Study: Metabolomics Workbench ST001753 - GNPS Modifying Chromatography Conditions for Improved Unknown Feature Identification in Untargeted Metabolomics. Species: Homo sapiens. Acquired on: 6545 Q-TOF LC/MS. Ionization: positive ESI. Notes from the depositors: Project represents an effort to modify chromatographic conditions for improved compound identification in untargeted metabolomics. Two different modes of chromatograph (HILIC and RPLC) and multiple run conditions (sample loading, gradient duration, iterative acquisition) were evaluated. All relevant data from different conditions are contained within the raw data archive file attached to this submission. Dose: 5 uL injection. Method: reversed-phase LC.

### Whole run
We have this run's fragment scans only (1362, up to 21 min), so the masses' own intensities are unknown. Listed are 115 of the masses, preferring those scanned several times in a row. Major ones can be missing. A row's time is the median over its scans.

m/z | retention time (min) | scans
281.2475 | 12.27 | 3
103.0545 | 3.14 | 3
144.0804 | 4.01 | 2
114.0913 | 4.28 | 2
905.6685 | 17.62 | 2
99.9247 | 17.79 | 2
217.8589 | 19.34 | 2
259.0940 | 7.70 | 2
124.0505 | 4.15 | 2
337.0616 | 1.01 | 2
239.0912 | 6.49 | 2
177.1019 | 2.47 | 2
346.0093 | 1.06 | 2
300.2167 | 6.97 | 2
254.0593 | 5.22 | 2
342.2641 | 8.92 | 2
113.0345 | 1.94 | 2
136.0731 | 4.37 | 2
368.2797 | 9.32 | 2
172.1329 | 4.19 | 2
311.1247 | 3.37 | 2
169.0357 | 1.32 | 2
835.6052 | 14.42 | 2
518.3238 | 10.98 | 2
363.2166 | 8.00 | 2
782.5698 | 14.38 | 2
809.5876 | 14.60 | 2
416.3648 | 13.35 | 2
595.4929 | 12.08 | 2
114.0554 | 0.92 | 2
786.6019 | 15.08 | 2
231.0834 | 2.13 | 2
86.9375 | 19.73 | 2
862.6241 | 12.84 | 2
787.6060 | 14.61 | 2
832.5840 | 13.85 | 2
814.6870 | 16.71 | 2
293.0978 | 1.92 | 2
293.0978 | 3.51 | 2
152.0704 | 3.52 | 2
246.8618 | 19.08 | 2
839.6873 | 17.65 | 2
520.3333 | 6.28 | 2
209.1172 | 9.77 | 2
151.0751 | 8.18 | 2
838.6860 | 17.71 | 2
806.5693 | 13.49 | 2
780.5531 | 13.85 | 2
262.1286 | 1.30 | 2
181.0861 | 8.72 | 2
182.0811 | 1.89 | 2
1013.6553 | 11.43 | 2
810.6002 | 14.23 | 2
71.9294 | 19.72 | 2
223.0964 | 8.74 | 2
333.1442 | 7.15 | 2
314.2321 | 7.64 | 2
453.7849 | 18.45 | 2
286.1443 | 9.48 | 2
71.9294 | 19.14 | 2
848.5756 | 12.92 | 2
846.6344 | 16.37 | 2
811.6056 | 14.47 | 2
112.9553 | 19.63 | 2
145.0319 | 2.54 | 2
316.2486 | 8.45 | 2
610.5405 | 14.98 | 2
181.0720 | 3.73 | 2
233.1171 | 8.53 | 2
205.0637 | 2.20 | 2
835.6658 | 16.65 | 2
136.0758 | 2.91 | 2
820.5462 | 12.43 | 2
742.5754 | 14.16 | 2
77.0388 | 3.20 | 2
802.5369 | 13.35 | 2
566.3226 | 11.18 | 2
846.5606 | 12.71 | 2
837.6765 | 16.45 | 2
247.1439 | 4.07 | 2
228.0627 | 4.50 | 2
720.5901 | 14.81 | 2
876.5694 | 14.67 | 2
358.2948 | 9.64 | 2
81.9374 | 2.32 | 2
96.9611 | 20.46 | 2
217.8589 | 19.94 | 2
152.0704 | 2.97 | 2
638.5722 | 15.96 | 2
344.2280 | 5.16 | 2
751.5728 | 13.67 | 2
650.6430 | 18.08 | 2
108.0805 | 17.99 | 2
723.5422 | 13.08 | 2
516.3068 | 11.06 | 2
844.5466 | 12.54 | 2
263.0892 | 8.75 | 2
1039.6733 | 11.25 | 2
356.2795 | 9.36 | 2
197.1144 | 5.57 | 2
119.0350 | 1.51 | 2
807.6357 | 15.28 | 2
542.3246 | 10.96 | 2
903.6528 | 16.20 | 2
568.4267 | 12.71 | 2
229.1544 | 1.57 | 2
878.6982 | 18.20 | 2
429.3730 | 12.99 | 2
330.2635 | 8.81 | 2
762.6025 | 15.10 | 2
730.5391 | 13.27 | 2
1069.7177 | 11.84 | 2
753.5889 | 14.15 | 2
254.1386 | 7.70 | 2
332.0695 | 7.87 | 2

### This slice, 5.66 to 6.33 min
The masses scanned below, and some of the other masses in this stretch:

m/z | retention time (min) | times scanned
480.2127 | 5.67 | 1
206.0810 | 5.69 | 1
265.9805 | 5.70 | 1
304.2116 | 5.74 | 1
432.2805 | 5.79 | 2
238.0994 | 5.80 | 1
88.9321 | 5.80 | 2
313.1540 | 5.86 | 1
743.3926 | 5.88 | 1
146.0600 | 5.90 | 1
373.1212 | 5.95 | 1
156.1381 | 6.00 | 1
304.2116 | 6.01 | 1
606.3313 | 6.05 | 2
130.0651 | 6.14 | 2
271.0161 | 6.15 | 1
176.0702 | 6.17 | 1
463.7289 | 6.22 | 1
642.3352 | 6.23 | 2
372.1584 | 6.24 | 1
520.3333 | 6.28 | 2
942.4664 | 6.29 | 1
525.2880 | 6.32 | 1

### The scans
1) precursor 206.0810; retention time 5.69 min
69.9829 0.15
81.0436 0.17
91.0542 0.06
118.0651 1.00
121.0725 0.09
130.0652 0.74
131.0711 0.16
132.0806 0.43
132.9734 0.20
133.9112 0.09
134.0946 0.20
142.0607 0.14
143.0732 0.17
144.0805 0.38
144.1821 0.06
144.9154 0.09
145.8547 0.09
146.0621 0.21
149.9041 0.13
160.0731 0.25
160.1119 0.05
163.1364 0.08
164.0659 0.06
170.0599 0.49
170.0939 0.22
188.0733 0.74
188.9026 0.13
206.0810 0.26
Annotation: Composition C11H12NO3+; not identified further. This ion alone may not settle the call. (p = 0.91).
Peak formulas, by exact mass: 206.0810: precursor; 170.0599: C11H8NO+ loss of 2 H2O; 144.0805: C10H10N+ loss of CH2O3; 143.0732: C10H9N+•; 132.0806: C9H10N+ loss of C2H2O3; 130.0652: C9H8N+ loss of C2H4O3; 118.0651: C8H8N+ loss of C3H4O3; 91.0542: C7H7+

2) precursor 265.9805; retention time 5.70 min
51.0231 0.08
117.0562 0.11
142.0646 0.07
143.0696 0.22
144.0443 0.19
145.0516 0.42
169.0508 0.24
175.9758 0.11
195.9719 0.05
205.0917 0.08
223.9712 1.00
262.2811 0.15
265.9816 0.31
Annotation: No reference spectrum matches. Tentative formulas, best first: C11H9BrNO2+, score 0.75. If right, neutral C11H8BrNO2, [M+H]+. Assuming C11H9BrNO2+: peaks explained: 223.9712 C9H7BrNO+, 144.0443 C9H6NO+, 142.0646 C10H8N+, 51.0231 C4H3+.

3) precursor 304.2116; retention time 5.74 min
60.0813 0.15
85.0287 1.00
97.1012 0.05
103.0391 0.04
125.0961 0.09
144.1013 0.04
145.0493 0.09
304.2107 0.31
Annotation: acylcarnitine; CAR 8:0;O; C15H29NO5; [M+H]+.
Peak formulas, by exact mass: 304.2107: precursor; 145.0493: C6H9O4+; 144.1013: C7H14NO2+; 125.0961: C8H13O+; 103.0391: C4H7O3+; 97.1012: C7H13+; 85.0287: C4H5O2+; 60.0813: C3H10N+

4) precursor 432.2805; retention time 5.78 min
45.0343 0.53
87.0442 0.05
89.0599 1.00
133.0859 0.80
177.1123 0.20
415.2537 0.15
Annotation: Likely Nonaethylene glycol, OCCOCCOCCOCCOCCOCCOCCOCCOCCO (C18H38O10, [M+NH4]+). (p = 0.86). Class: Organooxygen compounds.
Peak formulas, by exact mass: 415.2537: C18H39O10+ loss of NH3; 177.1123: C8H17O4+ from *CCOCCOCCOCCO; 133.0859: C6H13O3+ from *CCOCCOCCO; 89.0599: C4H9O2+ from *CCOCCO; 87.0442: C4H7O2+; 45.0343: C2H5O+
Candidates for C18H38O10 [M+NH4]+, with the chance of each: Nonaethylene glycol, OCCOCCOCCOCCOCCOCCOCCOCCOCCO: 0.86; something else: 0.14

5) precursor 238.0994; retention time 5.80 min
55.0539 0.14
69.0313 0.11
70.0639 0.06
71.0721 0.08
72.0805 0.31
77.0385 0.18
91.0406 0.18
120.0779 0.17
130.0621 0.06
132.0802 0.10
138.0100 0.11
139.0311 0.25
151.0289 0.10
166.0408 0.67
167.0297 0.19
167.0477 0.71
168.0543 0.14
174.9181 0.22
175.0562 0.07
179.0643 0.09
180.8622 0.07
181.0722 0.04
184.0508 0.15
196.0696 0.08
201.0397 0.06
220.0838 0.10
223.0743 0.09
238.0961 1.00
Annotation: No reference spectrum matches. Formula: undetermined. By mass alone: 132.0802 C9H10N+, 77.0385 C6H5+, 72.0805 C4H10N+, 55.0539 C4H7+.

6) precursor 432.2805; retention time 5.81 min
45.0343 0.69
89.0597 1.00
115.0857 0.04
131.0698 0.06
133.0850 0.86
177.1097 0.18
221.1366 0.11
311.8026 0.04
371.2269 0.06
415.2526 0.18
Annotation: Ion formula probably C18H42NO10+. This ion alone may not settle the call. (p = 0.76).
Peak formulas, by exact mass: 415.2526: C18H39O10+ loss of NH3; 371.2269: C16H35O9+ loss of C2H7NO; 133.0850: C6H13O3+; 131.0698: C6H11O3+; 89.0597: C4H9O2+; 45.0343: C2H5O+

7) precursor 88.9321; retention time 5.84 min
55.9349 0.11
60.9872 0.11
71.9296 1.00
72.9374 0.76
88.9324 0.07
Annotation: Likely inorganic or metal-containing ion. (p = 0.80)

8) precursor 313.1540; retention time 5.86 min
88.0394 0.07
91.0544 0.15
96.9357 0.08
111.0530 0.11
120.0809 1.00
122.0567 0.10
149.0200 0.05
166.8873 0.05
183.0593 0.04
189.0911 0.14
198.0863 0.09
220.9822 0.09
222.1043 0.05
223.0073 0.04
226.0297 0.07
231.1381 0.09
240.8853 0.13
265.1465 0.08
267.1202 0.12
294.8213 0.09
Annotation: C18H21N2O3+; most likely C18H20N2O3 as [M+H]+. No structure assigned. (p = 0.90).
Peak formulas, by exact mass: 231.1381: C15H19O2+ loss of C3H2N2O; 189.0911: C12H13O2+; 120.0809: C8H10N+; 91.0544: C7H7+; 88.0394: C3H6NO2+
Candidates for C18H20N2O3 [M+H]+, with the chance of each: Phe-Phe, NC(Cc1ccccc1)C(=O)NC(Cc1ccccc1)C(=O)O: 0.18; something else: 0.82

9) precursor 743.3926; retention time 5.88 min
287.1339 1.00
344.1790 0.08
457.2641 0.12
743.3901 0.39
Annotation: C32H55N8O12+; most likely C32H54N8O12 as [M+H]+. No structure assigned. (p = 0.97) Class: Carboxylic acids and derivatives.

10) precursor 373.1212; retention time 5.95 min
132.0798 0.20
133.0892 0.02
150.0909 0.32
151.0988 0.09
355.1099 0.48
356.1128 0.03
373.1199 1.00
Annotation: Hydroxypioglitazone, CC(O)c1ccc(CCOc2ccc(CC3SC(=O)NC3=O)cc2)nc1 or a close isomer (C19H20N2O4S, [M+H]+). (p = 0.94).
Peak formulas, by exact mass: 373.1199: precursor; 355.1099: C19H19N2O3S+ loss of H2O; 151.0988: C9H13NO+•; 150.0909: C9H12NO+; 132.0798: C9H10N+
Candidates for C19H20N2O4S [M+H]+, with the chance of each: Hydroxypioglitazone, CC(O)c1ccc(CCOc2ccc(CC3SC(=O)NC3=O)cc2)nc1: 0.41; CCc1ccc(C(O)COc2ccc(CC3SC(=O)NC3=O)cc2)nc1: 0.06; something else: 0.53

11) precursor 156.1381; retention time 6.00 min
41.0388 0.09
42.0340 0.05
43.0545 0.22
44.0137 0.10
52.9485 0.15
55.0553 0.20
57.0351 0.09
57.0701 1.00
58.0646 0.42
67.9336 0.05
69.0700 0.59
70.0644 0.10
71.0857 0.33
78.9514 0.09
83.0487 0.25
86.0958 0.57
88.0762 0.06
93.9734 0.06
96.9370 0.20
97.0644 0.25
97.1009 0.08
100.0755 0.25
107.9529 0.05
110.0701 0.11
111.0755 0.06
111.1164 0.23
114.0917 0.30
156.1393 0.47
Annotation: C9H18NO+; most likely C9H17NO as [M+H]+. No structure assigned. (p = 0.94).
Peak formulas, by exact mass: 156.1393: precursor; 114.0917: C6H12NO+ loss of C3H6; 111.1164: C8H15+ loss of CH3NO; 100.0755: C5H10NO+ loss of C4H8; 97.1009: C7H13+ loss of C2H5NO; 97.0644: C6H9O+ loss of C3H9N; 88.0762: C4H10NO+ loss of C5H8; 86.0958: C5H12N+ loss of C4H6O; 83.0487: C5H7O+ loss of C4H11N; 71.0857: C5H11+ loss of C4H7NO; 70.0644: C4H8N+ loss of C5H10O; 69.0700: C5H9+ loss of C4H9NO; 58.0646: C3H8N+ loss of C6H10O; 57.0701: C4H9+ loss of C5H9NO; 44.0137: CH2NO+; 43.0545: C3H7+; 42.0340: C2H4N+; 41.0388: C3H5+

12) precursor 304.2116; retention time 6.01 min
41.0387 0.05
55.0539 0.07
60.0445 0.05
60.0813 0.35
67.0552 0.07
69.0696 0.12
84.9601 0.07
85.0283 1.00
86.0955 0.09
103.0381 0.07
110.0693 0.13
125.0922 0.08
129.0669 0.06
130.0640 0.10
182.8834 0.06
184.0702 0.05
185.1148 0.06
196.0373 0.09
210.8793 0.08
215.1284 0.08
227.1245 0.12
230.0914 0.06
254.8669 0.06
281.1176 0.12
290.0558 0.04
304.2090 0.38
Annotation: Lipid: CAR 8:0;O (C15H29NO5, [M+H]+).
Peak formulas, by exact mass: 304.2090: precursor; 215.1284: C11H19O4+ loss of C4H11NO; 130.0640: C9H8N+; 103.0381: C4H7O3+; 86.0955: C5H12N+; 85.0283: C4H5O2+; 69.0696: C5H9+; 60.0813: C3H10N+; 60.0445: C2H6NO+; 55.0539: C4H7+; 41.0387: C3H5+

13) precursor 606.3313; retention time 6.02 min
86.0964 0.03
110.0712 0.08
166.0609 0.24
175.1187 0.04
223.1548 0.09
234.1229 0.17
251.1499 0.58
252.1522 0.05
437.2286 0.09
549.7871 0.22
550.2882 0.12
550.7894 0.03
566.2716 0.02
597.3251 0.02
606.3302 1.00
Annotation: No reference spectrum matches. Formula: undetermined. By mass alone: 110.0712 C5H8N3+, 86.0964 C5H12N+.

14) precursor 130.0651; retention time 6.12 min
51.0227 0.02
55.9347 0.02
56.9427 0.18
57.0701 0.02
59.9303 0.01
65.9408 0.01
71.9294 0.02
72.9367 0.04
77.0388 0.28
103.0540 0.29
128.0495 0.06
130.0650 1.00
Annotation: Composition C9H8N+; not identified further. (p = 1.00).
Peak formulas, by exact mass: 130.0650: precursor; 103.0540: C8H7+ loss of HCN; 77.0388: C6H5+ loss of C3H3N; 51.0227: C4H3+ loss of C5H5N

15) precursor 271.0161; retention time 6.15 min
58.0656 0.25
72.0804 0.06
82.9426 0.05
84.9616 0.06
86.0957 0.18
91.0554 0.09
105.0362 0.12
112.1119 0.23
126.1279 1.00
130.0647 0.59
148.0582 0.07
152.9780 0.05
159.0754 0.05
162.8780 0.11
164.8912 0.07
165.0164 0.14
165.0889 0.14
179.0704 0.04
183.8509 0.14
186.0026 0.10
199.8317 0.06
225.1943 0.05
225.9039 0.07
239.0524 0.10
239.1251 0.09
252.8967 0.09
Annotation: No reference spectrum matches. Formula: undetermined. By mass alone: 58.0656 C3H8N+.

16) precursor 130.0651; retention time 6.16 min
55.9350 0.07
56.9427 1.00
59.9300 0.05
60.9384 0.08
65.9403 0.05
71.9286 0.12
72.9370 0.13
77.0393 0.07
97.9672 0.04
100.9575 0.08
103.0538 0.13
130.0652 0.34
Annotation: Composition C9H8N+; not identified further. This scan alone may not settle the call. Much of the strong signal is not assigned to this ion.

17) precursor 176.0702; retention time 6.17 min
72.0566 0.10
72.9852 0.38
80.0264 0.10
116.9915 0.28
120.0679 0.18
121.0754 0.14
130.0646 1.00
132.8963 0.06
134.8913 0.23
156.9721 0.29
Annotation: C10H10NO2+; most likely C10H9NO2 as [M+H]+. No structure assigned. Much of the strong signal is not assigned to this ion.

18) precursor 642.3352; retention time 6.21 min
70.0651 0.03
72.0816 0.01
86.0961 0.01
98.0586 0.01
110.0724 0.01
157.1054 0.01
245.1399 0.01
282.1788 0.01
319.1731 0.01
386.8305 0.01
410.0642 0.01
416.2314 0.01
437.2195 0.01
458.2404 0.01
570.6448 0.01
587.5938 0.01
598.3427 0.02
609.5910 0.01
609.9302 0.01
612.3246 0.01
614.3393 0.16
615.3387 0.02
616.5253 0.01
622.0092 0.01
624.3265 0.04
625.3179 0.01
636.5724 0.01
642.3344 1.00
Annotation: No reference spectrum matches. Formula: undetermined. Neutral losses: CO to 614.3393, CO2 to 598.3427. By mass alone: 86.0961 C5H12N+, 70.0651 C4H8N+.

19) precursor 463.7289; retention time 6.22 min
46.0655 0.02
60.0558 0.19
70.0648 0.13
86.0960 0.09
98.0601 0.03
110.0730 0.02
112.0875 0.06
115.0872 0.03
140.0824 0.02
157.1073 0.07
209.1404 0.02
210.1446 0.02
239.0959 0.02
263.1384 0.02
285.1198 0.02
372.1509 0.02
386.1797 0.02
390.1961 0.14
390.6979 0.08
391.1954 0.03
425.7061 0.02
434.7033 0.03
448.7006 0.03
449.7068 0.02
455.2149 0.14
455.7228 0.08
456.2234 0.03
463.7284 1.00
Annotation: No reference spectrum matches. Formula: undetermined. By mass alone: 115.0872 C5H11N2O+, 98.0601 C5H8NO+, 86.0960 C5H12N+, 70.0648 C4H8N+, 46.0655 C2H8N+.

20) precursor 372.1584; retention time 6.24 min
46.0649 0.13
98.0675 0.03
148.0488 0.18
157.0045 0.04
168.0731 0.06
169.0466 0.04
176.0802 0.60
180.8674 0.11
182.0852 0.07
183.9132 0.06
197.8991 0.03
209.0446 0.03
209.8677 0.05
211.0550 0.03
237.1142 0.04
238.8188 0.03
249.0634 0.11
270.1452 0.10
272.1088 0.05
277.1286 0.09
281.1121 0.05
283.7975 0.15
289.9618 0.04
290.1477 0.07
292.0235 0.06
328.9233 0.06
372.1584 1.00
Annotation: Composition C19H23ClN5O+; not identified further.

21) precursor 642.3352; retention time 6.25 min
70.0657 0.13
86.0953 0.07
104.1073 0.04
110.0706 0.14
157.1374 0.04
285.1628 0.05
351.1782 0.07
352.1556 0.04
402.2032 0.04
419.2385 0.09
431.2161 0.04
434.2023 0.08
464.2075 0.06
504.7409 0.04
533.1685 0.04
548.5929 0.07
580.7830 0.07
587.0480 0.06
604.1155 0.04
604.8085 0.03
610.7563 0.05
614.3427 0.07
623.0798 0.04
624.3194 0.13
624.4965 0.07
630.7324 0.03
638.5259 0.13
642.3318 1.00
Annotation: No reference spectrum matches. Formula: undetermined. By mass alone: 110.0706 C5H8N3+, 104.1073 C5H14NO+, 70.0657 C4H8N+.

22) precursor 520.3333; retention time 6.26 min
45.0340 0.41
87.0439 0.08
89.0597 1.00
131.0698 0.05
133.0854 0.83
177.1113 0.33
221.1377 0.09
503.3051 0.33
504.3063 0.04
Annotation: Level 3: C22H46O12 | [M+NH4]+ | undecaethylene glycol or isomer | C(COCCOCCOCCOCCOCCOCCOCCOCCOCCO)OCCO.
Peak formulas, by exact mass: 503.3051: C22H47O12+ loss of NH3; 221.1377: C10H21O5+; 177.1113: C8H17O4+; 133.0854: C6H13O3+; 131.0698: C6H11O3+; 89.0597: C4H9O2+; 87.0439: C4H7O2+

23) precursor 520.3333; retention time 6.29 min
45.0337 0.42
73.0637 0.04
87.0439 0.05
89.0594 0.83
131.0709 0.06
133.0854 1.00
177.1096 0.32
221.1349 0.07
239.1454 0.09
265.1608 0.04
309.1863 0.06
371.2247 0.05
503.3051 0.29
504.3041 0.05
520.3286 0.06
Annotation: undecaethylene glycol, OCCOCCOCCOCCOCCOCCOCCOCCOCCOCCOCCO; C22H46O12, [M+NH4]+. No standard was run. (p = 0.91).
Peak formulas, by exact mass: 520.3286: precursor; 503.3051: C22H47O12+ loss of NH3; 133.0854: C6H13O3+ from *CCOCCOCCO; 131.0709: C6H11O3+; 89.0594: C4H9O2+ from *CCOCCO; 87.0439: C4H7O2+; 73.0637: C4H9O+; 45.0337: C2H5O+
Candidates for C22H46O12 [M+NH4]+, with the chance of each: undecaethylene glycol, OCCOCCOCCOCCOCCOCCOCCOCCOCCOCCOCCO: 0.91; something else: 0.09

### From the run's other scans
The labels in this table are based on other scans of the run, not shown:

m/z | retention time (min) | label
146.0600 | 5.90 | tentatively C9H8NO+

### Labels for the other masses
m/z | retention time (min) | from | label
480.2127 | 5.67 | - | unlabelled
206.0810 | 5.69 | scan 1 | probably C11H12NO3+
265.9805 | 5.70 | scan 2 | unlabelled
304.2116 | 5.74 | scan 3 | CAR 8:0;O, C15H29NO5 [M+H]+
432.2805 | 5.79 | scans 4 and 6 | likely Nonaethylene glycol, C18H38O10 [M+NH4]+, usually a lab contaminant
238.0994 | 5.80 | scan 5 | unlabelled
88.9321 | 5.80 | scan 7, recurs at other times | probably an inorganic or metal-containing ion (perhaps background, or a peak's tail)
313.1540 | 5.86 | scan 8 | probably C18H20N2O3 [M+H]+
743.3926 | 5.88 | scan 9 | probably C32H54N8O12 [M+H]+
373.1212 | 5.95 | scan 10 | Hydroxypioglitazone or an isomer, C19H20N2O4S [M+H]+
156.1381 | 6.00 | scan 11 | probably C9H17NO [M+H]+
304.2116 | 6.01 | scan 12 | CAR 8:0;O, C15H29NO5 [M+H]+
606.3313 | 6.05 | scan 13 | unlabelled
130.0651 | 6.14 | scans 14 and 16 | C9H8N+
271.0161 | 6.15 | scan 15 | unlabelled
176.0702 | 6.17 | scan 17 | probably C10H9NO2 [M+H]+ (the spectrum may be mixed)
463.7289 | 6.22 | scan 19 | unlabelled
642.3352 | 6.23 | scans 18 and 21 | unlabelled
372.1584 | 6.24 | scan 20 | probably C19H23ClN5O+
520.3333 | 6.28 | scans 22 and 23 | undecaethylene glycol, C22H46O12 [M+NH4]+, usually a lab contaminant
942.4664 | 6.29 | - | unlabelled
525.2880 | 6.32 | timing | probably [M+Na]+ of the molecule that gives 520.3333 (undecaethylene glycol), usually a lab contaminant

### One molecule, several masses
- At 6.28 min, 2 masses probably come from one molecule, undecaethylene glycol (C22H46O12), usually a lab contaminant: 520.3333 [M+NH4]+ and 525.2880 [M+Na]+.